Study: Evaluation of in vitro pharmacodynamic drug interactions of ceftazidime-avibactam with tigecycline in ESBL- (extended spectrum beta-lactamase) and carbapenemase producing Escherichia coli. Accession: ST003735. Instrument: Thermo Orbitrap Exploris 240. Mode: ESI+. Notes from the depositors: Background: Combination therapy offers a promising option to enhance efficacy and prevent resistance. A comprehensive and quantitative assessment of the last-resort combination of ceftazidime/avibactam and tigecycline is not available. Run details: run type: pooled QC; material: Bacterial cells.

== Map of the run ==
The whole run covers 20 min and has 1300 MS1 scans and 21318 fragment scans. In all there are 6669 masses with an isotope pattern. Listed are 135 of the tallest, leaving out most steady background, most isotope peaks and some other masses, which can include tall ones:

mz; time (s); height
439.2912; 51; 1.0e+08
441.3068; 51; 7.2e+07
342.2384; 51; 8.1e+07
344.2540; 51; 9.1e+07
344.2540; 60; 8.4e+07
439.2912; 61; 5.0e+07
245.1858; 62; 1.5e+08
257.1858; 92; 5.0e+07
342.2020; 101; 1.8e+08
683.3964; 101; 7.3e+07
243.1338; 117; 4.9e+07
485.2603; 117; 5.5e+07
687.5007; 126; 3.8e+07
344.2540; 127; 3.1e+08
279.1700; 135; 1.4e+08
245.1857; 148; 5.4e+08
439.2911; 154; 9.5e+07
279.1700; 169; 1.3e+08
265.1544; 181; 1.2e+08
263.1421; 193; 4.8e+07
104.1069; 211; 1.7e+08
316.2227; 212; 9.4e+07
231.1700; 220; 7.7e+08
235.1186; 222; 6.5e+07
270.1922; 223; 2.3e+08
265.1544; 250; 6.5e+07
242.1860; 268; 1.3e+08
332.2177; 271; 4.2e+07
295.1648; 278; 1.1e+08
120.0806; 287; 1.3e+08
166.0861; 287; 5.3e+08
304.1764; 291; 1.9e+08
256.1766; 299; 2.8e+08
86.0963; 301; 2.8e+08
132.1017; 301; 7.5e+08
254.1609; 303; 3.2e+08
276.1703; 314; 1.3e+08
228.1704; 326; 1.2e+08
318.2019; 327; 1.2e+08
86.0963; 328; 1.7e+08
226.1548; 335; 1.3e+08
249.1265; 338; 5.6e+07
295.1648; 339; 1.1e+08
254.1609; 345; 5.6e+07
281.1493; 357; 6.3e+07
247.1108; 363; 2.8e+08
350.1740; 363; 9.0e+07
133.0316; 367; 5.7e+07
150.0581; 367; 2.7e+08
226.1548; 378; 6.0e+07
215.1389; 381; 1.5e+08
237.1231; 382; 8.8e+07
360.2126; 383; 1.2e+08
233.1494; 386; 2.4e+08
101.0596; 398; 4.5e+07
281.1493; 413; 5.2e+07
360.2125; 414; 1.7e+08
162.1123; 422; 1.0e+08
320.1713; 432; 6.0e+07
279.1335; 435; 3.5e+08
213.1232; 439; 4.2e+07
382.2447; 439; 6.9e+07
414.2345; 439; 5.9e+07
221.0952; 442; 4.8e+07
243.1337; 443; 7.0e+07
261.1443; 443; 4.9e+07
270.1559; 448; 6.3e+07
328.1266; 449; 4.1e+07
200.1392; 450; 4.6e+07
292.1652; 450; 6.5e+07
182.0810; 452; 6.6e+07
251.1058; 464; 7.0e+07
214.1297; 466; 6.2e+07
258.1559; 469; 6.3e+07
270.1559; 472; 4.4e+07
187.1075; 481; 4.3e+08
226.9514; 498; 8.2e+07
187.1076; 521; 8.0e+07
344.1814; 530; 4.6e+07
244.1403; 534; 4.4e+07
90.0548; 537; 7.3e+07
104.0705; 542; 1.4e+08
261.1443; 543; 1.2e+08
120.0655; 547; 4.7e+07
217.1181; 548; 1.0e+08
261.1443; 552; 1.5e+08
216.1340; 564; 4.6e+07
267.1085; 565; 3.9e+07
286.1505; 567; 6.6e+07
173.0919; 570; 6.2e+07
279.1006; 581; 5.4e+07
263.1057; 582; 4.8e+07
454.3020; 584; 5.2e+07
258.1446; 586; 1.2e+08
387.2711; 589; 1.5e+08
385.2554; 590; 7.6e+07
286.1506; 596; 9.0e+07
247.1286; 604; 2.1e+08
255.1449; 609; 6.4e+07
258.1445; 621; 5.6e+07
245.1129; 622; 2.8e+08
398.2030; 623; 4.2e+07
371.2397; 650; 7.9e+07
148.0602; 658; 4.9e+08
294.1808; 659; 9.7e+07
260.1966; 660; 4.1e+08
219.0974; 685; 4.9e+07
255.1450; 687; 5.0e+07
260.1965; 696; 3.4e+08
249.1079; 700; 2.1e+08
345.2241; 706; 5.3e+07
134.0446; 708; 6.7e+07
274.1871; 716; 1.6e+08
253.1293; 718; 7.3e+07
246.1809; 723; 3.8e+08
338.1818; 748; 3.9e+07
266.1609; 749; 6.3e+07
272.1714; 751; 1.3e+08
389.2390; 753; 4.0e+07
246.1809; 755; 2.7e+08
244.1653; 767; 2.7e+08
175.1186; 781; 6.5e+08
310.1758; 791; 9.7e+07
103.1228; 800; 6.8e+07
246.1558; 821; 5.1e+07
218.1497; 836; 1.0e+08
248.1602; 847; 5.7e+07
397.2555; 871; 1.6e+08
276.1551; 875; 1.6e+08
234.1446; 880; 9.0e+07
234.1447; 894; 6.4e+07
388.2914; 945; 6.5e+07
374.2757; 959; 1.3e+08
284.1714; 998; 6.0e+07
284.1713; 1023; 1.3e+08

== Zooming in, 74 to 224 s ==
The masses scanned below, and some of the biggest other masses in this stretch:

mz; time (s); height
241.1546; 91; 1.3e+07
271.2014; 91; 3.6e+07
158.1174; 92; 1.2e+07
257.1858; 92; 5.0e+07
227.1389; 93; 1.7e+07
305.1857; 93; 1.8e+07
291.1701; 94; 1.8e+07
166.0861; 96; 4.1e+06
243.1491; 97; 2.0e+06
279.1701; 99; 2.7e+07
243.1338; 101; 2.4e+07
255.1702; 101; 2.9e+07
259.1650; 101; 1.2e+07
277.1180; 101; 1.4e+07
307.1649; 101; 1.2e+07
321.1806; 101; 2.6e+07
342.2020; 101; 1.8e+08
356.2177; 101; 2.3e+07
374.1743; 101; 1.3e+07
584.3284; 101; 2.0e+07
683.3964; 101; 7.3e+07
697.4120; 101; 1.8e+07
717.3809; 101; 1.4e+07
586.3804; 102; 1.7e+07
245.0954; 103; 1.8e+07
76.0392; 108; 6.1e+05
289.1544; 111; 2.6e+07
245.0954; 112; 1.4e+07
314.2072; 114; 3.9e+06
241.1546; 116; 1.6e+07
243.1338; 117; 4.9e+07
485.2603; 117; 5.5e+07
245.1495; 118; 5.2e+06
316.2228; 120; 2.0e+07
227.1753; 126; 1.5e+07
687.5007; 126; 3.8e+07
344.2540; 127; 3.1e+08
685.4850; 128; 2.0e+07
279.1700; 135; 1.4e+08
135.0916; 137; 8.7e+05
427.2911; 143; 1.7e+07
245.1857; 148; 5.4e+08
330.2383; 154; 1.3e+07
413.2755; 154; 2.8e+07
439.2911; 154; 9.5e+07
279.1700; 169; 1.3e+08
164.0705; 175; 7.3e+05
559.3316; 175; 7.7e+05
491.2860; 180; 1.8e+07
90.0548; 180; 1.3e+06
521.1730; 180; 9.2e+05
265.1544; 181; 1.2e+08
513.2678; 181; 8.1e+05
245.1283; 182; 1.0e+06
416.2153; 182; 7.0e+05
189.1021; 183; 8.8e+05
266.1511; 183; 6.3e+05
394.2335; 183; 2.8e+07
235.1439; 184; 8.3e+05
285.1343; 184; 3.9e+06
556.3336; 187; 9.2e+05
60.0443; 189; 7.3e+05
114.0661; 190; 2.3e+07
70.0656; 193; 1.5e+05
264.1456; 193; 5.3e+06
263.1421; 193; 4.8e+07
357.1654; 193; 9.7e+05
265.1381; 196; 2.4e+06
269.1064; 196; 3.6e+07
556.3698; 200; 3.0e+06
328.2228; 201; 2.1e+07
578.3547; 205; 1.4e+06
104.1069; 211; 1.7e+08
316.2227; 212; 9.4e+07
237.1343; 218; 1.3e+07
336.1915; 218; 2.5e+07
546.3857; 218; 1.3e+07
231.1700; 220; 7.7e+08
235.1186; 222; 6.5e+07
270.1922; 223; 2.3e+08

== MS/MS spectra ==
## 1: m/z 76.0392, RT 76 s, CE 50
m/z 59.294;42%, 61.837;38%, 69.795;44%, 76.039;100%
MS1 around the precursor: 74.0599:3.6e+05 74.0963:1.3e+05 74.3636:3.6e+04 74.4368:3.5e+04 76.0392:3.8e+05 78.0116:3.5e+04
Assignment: Ion formula probably C2H6NO2+. A better scan would help confirm this. Much of the strong signal is not assigned to this ion.

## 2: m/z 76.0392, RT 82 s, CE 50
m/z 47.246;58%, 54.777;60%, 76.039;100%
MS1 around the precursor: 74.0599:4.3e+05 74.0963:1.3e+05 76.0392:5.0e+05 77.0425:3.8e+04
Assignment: Ion formula probably C2H6NO2+. A better scan would help confirm this. Much of the strong signal is not assigned to this ion.

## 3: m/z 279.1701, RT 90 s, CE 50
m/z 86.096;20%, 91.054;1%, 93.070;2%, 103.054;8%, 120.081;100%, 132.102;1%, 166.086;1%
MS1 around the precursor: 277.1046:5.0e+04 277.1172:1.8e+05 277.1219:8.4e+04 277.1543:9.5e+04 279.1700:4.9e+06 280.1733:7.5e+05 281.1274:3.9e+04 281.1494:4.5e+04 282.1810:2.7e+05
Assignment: Tentatively H-Phe-Leu-OH, CC(C)CC(NC(=O)C(N)Cc1ccccc1)C(=O)O or a related isomer (C15H22N2O3, [M+H]+).
Peak assignments:
  120.081 C8H10N+
  103.054 C8H7+
  86.096 C5H12N+

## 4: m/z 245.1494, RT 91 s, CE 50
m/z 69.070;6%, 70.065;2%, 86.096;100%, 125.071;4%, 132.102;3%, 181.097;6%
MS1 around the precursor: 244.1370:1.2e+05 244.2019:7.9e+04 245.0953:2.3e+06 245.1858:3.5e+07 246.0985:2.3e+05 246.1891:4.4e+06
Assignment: Likely formula C11H20N2O4 ([M+H]+, ion C11H21N2O4+). Class: Carboxylic acids and derivatives. The spectrum may be mixed.
Peak assignments:
  181.097 C9H13N2O2+
  86.096 C5H12N+
  69.070 C5H9+

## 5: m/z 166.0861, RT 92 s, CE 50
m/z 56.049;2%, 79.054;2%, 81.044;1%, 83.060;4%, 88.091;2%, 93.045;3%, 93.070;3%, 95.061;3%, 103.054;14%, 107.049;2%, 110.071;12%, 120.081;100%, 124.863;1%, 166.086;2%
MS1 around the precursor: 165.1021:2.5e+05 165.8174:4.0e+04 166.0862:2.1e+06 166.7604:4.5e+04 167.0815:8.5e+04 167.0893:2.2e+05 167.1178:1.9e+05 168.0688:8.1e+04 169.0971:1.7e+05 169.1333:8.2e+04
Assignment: Tentatively Phenylalanine, NC(Cc1ccccc1)C(=O)O (C9H11NO2, [M+H]+). Class: Carboxylic acids and derivatives.
Peak assignments:
  166.086 C9H12NO2+ precursor
  120.081 C8H10N+ (CH2O2 lost)
  103.054 C8H7+ (CH5NO2 lost)
Ranked candidates for C9H11NO2 [M+H]+:
  Phenylalanine, NC(Cc1ccccc1)C(=O)O 0.55
  not listed 0.45

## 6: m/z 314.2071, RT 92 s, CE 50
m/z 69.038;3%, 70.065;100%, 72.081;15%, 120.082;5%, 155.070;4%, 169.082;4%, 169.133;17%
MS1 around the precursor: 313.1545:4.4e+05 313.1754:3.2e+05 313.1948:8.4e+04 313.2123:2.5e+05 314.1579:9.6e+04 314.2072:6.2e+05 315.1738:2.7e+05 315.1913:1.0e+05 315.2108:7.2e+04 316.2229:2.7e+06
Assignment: Tentatively Pro-Val-Val, CC(C)C(NC(=O)C(NC(=O)C1CCCN1)C(C)C)C(=O)O or a related isomer (C15H27N3O4, [M+H]+).
Peak assignments:
  169.133 C9H17N2O+
  120.082 C8H10N+
  72.081 C4H10N+
  70.065 C4H8N+

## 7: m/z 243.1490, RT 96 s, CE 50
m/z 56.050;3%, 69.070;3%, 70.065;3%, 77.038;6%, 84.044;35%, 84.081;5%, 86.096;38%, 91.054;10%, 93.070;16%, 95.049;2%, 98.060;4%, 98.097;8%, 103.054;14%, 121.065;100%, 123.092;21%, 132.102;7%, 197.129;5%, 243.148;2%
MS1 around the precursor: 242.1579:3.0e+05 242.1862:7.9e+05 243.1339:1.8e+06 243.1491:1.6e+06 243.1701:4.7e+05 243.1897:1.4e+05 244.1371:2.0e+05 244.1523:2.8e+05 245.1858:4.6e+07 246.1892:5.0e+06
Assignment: Ion formula C15H19N2O+; adduct and structure open.
Peak assignments:
  243.148 C15H19N2O+ precursor
  123.092 C7H11N2+
  121.065 C8H9O+
  103.054 C8H7+
  98.097 C6H12N+
  98.060 C5H8NO+
  93.070 C7H9+
  91.054 C7H7+
  86.096 C5H12N+
  84.081 C5H10N+
  84.044 C4H6NO+
  77.038 C6H5+

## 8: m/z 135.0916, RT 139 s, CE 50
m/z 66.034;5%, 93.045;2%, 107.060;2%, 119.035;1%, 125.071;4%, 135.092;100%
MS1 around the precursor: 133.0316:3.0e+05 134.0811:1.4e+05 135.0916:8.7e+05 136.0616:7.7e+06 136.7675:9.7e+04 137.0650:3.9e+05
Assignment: Ion formula C8H11N2+; adduct and structure open.
Peak assignments:
  135.092 C8H11N2+ precursor
  107.060 C6H7N2+ (C2H4 lost)
  93.045 C5H5N2+ (C3H6 lost)
  66.034 C4H4N+ (C4H7N lost)

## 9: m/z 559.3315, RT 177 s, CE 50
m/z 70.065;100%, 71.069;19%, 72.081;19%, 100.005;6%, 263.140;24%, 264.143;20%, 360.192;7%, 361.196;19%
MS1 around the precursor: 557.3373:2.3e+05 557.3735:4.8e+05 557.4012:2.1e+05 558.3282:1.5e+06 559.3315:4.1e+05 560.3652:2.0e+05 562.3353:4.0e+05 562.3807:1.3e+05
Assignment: Likely CC(C)C(N)C(=O)NC(C(=O)N1CCCC1C(=O)N1CCCC1C(=O)NC(Cc1ccccc1)C(=O)O)C(C)C or a close isomer (C29H43N5O6, [M+H]+). What was isolated is the M+1 isotope of that ion.

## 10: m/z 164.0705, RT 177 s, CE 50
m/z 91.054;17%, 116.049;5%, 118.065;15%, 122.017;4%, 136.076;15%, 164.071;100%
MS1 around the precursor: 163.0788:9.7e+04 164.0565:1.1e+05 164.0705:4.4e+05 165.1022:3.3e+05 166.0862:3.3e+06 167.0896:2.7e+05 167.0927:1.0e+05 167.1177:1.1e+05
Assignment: Ion formula C9H10NO2+; adduct and structure open.
Peak assignments:
  164.071 C9H10NO2+ precursor
  136.076 C8H10NO+ (CO lost)
  118.065 C8H8N+ (CH2O2 lost)
  116.049 C8H6N+ (CH4O2 lost)
  91.054 C7H7+ (C2H3NO2 lost)

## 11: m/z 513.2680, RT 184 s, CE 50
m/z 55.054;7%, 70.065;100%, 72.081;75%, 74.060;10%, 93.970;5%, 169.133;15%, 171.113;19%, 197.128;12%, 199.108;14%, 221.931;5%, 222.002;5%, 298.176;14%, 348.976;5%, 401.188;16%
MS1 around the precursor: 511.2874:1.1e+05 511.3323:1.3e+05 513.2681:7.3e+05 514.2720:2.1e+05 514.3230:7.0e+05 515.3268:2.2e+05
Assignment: Likely formula C25H38N4O6 ([M+Na]+, ion C25H38N4NaO6+). A better scan would help confirm this.
Peak assignments:
  298.176 C14H24N3O4+
  199.108 C9H15N2O3+
  197.128 C10H17N2O2+
  171.113 C8H15N2O2+
  169.133 C9H17N2O+
  74.060 C3H8NO+
  72.081 C4H10N+
  70.065 C4H8N+
  55.054 C4H7+

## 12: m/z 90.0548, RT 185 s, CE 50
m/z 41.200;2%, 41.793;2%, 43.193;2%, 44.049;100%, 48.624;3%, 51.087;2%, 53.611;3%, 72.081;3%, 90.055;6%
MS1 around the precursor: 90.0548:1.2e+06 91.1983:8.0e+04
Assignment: Tentatively Alanine, CC(N)C(=O)O (C3H7NO2, [M+H]+).
Peak assignments:
  90.055 C3H8NO2+ precursor
  44.049 C2H6N+ (CH2O2 lost)
Ranked candidates for C3H7NO2 [M+H]+:
  Alanine, CC(N)C(=O)O 0.51
  Sarcosine, CNCC(=O)O 0.13
  not listed 0.36

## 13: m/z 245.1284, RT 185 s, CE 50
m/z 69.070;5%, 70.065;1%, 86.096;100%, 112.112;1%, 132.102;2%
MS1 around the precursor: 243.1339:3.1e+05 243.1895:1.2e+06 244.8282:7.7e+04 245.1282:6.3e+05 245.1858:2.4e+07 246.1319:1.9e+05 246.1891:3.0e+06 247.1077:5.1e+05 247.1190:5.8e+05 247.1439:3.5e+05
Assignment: Tentatively cyclo(L-Phe-D-Pro), O=C1NC(Cc2ccccc2)C(=O)N2CCCC12 or a related isomer (C14H16N2O2, [M+H]+). The spectrum may be mixed.
Peak assignments:
  86.096 C5H12N+
  69.070 C5H9+
Ranked candidates for C14H16N2O2 [M+H]+:
  cyclo(L-Phe-D-Pro), O=C1NC(Cc2ccccc2)C(=O)N2CCCC12 0.33
  not listed 0.67

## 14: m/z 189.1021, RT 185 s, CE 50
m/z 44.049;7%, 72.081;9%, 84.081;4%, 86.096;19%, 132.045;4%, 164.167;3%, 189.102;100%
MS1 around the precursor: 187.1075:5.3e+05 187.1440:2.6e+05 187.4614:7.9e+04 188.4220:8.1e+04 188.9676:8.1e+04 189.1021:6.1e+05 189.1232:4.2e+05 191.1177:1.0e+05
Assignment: Likely formula C11H12N2O ([M+H]+, ion C11H13N2O+).

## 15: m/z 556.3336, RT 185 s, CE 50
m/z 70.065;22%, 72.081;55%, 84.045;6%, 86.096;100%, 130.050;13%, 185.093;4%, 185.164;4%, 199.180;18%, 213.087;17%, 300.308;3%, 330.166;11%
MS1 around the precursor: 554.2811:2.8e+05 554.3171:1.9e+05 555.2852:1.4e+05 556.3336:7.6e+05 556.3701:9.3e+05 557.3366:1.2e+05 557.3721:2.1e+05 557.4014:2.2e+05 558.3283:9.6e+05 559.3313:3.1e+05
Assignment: Fragments with one fitting formula: 130.050 C5H8NO3+, 86.096 C5H12N+, 84.045 C4H6NO+, 72.081 C4H10N+, 70.065 C4H8N+. The spectrum may be mixed.

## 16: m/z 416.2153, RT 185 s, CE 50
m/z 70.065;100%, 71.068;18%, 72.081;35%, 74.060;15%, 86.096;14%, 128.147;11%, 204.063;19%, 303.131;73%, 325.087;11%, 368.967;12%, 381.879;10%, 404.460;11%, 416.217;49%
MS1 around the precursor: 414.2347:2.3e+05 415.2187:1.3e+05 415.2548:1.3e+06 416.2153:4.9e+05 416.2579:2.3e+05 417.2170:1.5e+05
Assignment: Likely formula C20H31N3O5 ([M+Na]+, ion C20H31N3NaO5+).
Peak assignments:
  416.217 C20H31N3NaO5+ precursor
  303.131 C14H20N2NaO4+
  204.063 C9H11NNaO3+
  86.096 C5H12N+
  74.060 C3H8NO+
  72.081 C4H10N+
  70.065 C4H8N+

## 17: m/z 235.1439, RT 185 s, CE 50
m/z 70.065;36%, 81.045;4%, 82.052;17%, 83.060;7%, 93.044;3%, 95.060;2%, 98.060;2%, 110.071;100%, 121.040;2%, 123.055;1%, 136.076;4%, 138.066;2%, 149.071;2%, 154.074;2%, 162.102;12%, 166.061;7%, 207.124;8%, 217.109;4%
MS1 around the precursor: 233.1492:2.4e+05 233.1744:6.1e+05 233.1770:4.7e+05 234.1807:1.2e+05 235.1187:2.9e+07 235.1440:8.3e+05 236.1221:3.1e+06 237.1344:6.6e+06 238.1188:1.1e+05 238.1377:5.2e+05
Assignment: Ion formula probably C13H19N2O2+. Another ion of the same compound would help confirm this. The spectrum may be mixed.

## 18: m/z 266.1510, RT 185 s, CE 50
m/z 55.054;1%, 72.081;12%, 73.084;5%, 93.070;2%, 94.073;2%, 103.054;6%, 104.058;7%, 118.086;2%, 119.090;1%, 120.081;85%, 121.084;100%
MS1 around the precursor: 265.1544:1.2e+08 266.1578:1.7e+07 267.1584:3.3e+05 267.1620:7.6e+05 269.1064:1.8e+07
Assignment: Fragments with one fitting formula: 120.081 C8H10N+, 103.054 C8H7+, 72.081 C4H10N+. The spectrum may be mixed.

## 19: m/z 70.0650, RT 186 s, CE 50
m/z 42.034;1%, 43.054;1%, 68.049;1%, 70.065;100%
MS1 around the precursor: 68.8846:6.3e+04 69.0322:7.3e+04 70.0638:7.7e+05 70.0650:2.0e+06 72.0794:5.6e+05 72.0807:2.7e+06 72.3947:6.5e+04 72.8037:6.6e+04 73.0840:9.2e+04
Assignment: Ion formula C4H8N+; adduct and structure open. Possibly formed in the source.
Peak assignments:
  70.065 C4H8N+ precursor
  43.054 C3H7+ (HCN lost)
  42.034 C2H4N+ (C2H4 lost)

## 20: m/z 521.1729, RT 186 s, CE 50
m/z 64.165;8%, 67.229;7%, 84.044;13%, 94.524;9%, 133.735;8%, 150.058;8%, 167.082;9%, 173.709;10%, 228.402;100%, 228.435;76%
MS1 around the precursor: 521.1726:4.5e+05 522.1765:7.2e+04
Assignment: Ion formula probably C20H33N4O8S2+. A better scan would help confirm this. Much of the strong signal is not assigned to this ion.

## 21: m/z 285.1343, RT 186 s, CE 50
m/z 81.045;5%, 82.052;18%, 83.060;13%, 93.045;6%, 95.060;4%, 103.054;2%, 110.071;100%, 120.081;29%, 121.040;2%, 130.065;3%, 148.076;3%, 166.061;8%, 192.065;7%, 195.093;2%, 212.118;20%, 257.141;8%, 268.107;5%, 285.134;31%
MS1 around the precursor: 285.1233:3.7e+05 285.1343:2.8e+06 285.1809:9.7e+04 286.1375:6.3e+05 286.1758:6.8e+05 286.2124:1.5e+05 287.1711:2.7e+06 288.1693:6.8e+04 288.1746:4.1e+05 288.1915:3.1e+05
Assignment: Likely CYCLO(-HIS-PHE), O=C1NC(Cc2cnc[nH]2)C(=O)NC1Cc1ccccc1 or a close isomer (C15H16N4O2, [M+H]+).
Peak assignments:
  285.134 C15H17N4O2+ precursor
  268.107 C15H14N3O2+ (NH3 lost)
  212.118 C13H14N3+ (C2H3NO2 lost)
  166.061 C7H8N3O2+
  120.081 C8H10N+
  110.071 C5H8N3+
  95.060 C5H7N2+
  93.045 C5H5N2+
  83.060 C4H7N2+
  81.045 C4H5N2+

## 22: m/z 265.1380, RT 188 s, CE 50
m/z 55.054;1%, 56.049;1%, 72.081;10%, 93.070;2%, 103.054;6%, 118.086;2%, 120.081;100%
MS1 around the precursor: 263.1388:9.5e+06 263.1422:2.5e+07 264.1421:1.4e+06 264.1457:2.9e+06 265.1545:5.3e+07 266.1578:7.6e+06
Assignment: Fragments with one fitting formula: 120.081 C8H10N+, 103.054 C8H7+, 72.081 C4H10N+. The spectrum may be mixed.

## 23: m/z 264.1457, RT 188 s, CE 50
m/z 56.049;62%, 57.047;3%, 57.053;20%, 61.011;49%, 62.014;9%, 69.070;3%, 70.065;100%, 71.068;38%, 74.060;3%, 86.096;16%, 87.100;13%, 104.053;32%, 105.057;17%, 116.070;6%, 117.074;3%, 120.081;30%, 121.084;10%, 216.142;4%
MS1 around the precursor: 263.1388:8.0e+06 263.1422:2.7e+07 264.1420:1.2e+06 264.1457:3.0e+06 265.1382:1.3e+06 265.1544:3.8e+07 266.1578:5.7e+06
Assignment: Likely formula C11H22N2O3S ([M+H]+, ion C11H23N2O3S+). What was isolated is the M+1 isotope of that ion.

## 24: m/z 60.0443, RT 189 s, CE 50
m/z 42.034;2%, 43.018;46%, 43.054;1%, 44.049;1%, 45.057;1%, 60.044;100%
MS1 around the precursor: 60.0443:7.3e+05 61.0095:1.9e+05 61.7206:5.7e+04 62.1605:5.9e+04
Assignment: Ion formula C2H6NO+; adduct and structure open. Class: Carboximidic acids and derivatives. Possibly formed in the source.
Peak assignments:
  60.044 C2H6NO+ precursor
  43.018 C2H3O+ (NH3 lost)
  42.034 C2H4N+ (H2O lost)

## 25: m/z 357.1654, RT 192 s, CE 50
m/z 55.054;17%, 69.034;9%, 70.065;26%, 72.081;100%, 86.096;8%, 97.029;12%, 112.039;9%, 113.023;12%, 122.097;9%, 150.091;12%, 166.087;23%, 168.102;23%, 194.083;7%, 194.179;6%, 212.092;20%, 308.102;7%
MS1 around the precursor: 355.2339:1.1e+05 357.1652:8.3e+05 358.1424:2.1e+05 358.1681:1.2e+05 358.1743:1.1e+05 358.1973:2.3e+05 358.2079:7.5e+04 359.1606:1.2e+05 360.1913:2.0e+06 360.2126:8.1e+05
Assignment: Ion formula probably C16H25N2O7+.
Peak assignments:
  212.092 C10H14NO4+
  168.102 C9H14NO2+
  166.087 C9H12NO2+
  150.091 C9H12NO+
  122.097 C8H12N+
  113.023 C5H5O3+
  112.039 C5H6NO2+
  97.029 C5H5O2+
  86.096 C5H12N+
  72.081 C4H10N+
  70.065 C4H8N+
  69.034 C4H5O+
  55.054 C4H7+

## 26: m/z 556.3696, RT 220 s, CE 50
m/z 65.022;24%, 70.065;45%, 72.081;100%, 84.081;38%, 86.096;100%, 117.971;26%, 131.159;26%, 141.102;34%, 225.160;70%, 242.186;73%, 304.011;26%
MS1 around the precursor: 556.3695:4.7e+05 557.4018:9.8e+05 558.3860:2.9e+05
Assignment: Fragments with one fitting formula: 86.096 C5H12N+, 84.081 C5H10N+, 72.081 C4H10N+, 70.065 C4H8N+.

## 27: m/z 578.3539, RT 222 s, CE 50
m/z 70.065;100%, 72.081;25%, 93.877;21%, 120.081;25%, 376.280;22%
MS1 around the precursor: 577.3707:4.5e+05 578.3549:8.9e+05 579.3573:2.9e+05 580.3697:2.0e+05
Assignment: Ion formula probably C29H48N5O7+.
Peak assignments:
  376.280 C18H38N3O5+
  120.081 C8H10N+
  72.081 C4H10N+
  70.065 C4H8N+

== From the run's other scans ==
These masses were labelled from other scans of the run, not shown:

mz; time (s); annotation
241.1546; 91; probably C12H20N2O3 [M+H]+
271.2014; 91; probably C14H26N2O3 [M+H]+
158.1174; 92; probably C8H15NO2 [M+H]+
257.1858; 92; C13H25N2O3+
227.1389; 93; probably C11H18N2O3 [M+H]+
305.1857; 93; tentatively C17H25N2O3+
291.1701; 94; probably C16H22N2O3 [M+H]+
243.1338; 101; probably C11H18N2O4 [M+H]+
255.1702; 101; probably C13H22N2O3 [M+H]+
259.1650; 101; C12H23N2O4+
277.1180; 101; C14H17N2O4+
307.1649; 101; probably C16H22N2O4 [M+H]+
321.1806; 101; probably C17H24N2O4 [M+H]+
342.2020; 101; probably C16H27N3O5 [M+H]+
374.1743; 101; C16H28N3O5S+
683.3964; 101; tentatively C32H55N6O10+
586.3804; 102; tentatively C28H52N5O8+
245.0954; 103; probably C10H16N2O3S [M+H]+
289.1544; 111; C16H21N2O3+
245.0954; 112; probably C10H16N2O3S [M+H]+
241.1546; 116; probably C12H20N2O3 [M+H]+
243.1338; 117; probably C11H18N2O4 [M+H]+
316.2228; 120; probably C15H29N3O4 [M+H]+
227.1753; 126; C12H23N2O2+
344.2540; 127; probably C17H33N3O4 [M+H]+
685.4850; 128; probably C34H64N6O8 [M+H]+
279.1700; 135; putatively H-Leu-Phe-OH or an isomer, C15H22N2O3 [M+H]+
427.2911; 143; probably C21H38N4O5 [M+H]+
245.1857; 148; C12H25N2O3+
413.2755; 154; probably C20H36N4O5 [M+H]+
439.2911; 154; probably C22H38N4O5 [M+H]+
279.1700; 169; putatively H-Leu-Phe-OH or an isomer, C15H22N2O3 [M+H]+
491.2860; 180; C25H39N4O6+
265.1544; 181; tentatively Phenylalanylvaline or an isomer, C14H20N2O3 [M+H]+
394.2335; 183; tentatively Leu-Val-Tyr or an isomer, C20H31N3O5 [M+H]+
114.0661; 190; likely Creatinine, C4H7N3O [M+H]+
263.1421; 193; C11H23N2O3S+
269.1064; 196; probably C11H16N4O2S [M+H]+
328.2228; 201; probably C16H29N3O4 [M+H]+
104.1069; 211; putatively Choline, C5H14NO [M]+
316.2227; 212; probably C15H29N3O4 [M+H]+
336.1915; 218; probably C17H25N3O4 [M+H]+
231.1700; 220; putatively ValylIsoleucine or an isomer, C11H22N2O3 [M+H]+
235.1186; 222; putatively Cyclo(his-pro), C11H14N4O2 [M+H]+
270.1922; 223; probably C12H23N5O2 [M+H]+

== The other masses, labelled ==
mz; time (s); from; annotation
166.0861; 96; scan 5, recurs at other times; tentatively Phenylalanine, C9H11NO2 [M+H]+ (perhaps background, or a peak's tail)
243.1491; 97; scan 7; C15H19N2O+
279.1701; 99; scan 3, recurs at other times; tentatively H-Phe-Leu-OH or an isomer, C15H22N2O3 [M+H]+ (perhaps background, or a peak's tail)
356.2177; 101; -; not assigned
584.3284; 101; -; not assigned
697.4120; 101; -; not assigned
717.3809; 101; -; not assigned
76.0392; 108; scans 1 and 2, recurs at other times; tentatively C2H6NO2+ (the spectrum may be mixed) (perhaps background, or a peak's tail)
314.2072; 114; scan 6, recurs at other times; tentatively Pro-Val-Val or an isomer, C15H27N3O4 [M+H]+ (perhaps background, or a peak's tail)
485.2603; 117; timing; probably [2M+H]+ of the molecule that gives 243.1338 (C11H18N2O4)
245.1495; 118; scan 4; probably C11H20N2O4 [M+H]+ (the spectrum may be mixed)
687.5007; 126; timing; probably [2M+H]+ of the molecule that gives 344.2540 (C17H33N3O4)
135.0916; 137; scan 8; C8H11N2+
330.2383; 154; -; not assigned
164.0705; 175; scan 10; C9H10NO2+
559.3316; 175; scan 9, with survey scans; probably an isotope peak of 558.3279
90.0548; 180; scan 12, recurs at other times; tentatively Alanine, C3H7NO2 [M+H]+ (perhaps background, or a peak's tail)
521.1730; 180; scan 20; tentatively C20H33N4O8S2+ (the spectrum may be mixed)
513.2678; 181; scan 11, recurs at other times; probably C25H38N4O6 [M+Na]+ (perhaps background, or a peak's tail)
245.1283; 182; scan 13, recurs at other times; tentatively cyclo(L-Phe-D-Pro) or an isomer, C14H16N2O2 [M+H]+ (the spectrum may be mixed) (perhaps background, or a peak's tail)
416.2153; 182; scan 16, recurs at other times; probably C20H31N3O5 [M+Na]+ (perhaps background, or a peak's tail)
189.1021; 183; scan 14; probably C11H12N2O [M+H]+
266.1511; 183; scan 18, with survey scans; probably an isotope peak of 265.1544
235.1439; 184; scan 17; tentatively C13H19N2O2+ (the spectrum may be mixed)
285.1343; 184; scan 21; likely CYCLO(-HIS-PHE) or an isomer, C15H16N4O2 [M+H]+
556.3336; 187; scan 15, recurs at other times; not assigned (perhaps background, or a peak's tail)
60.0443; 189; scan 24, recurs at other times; C2H6NO+ (perhaps background, or a peak's tail)
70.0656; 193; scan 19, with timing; C4H8N+, probably an in-source fragment of the molecule that gives 357.1654 (tentatively C16H25N2O7+)
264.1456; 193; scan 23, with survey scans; probably an isotope peak of 263.1421
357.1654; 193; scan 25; tentatively C16H25N2O7+
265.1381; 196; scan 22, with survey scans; probably an isotope peak of 263.1421
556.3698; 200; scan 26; not assigned
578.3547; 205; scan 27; tentatively C29H48N5O7+
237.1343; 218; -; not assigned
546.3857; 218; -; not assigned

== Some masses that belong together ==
- At 117 s, 2 masses probably come from one molecule, C11H18N2O4: 243.1338 [M+H]+ and 485.2603 [2M+H]+.
- At 127 s, 2 masses probably come from one molecule, C17H33N3O4: 344.2540 [M+H]+ and 687.5007 [2M+H]+.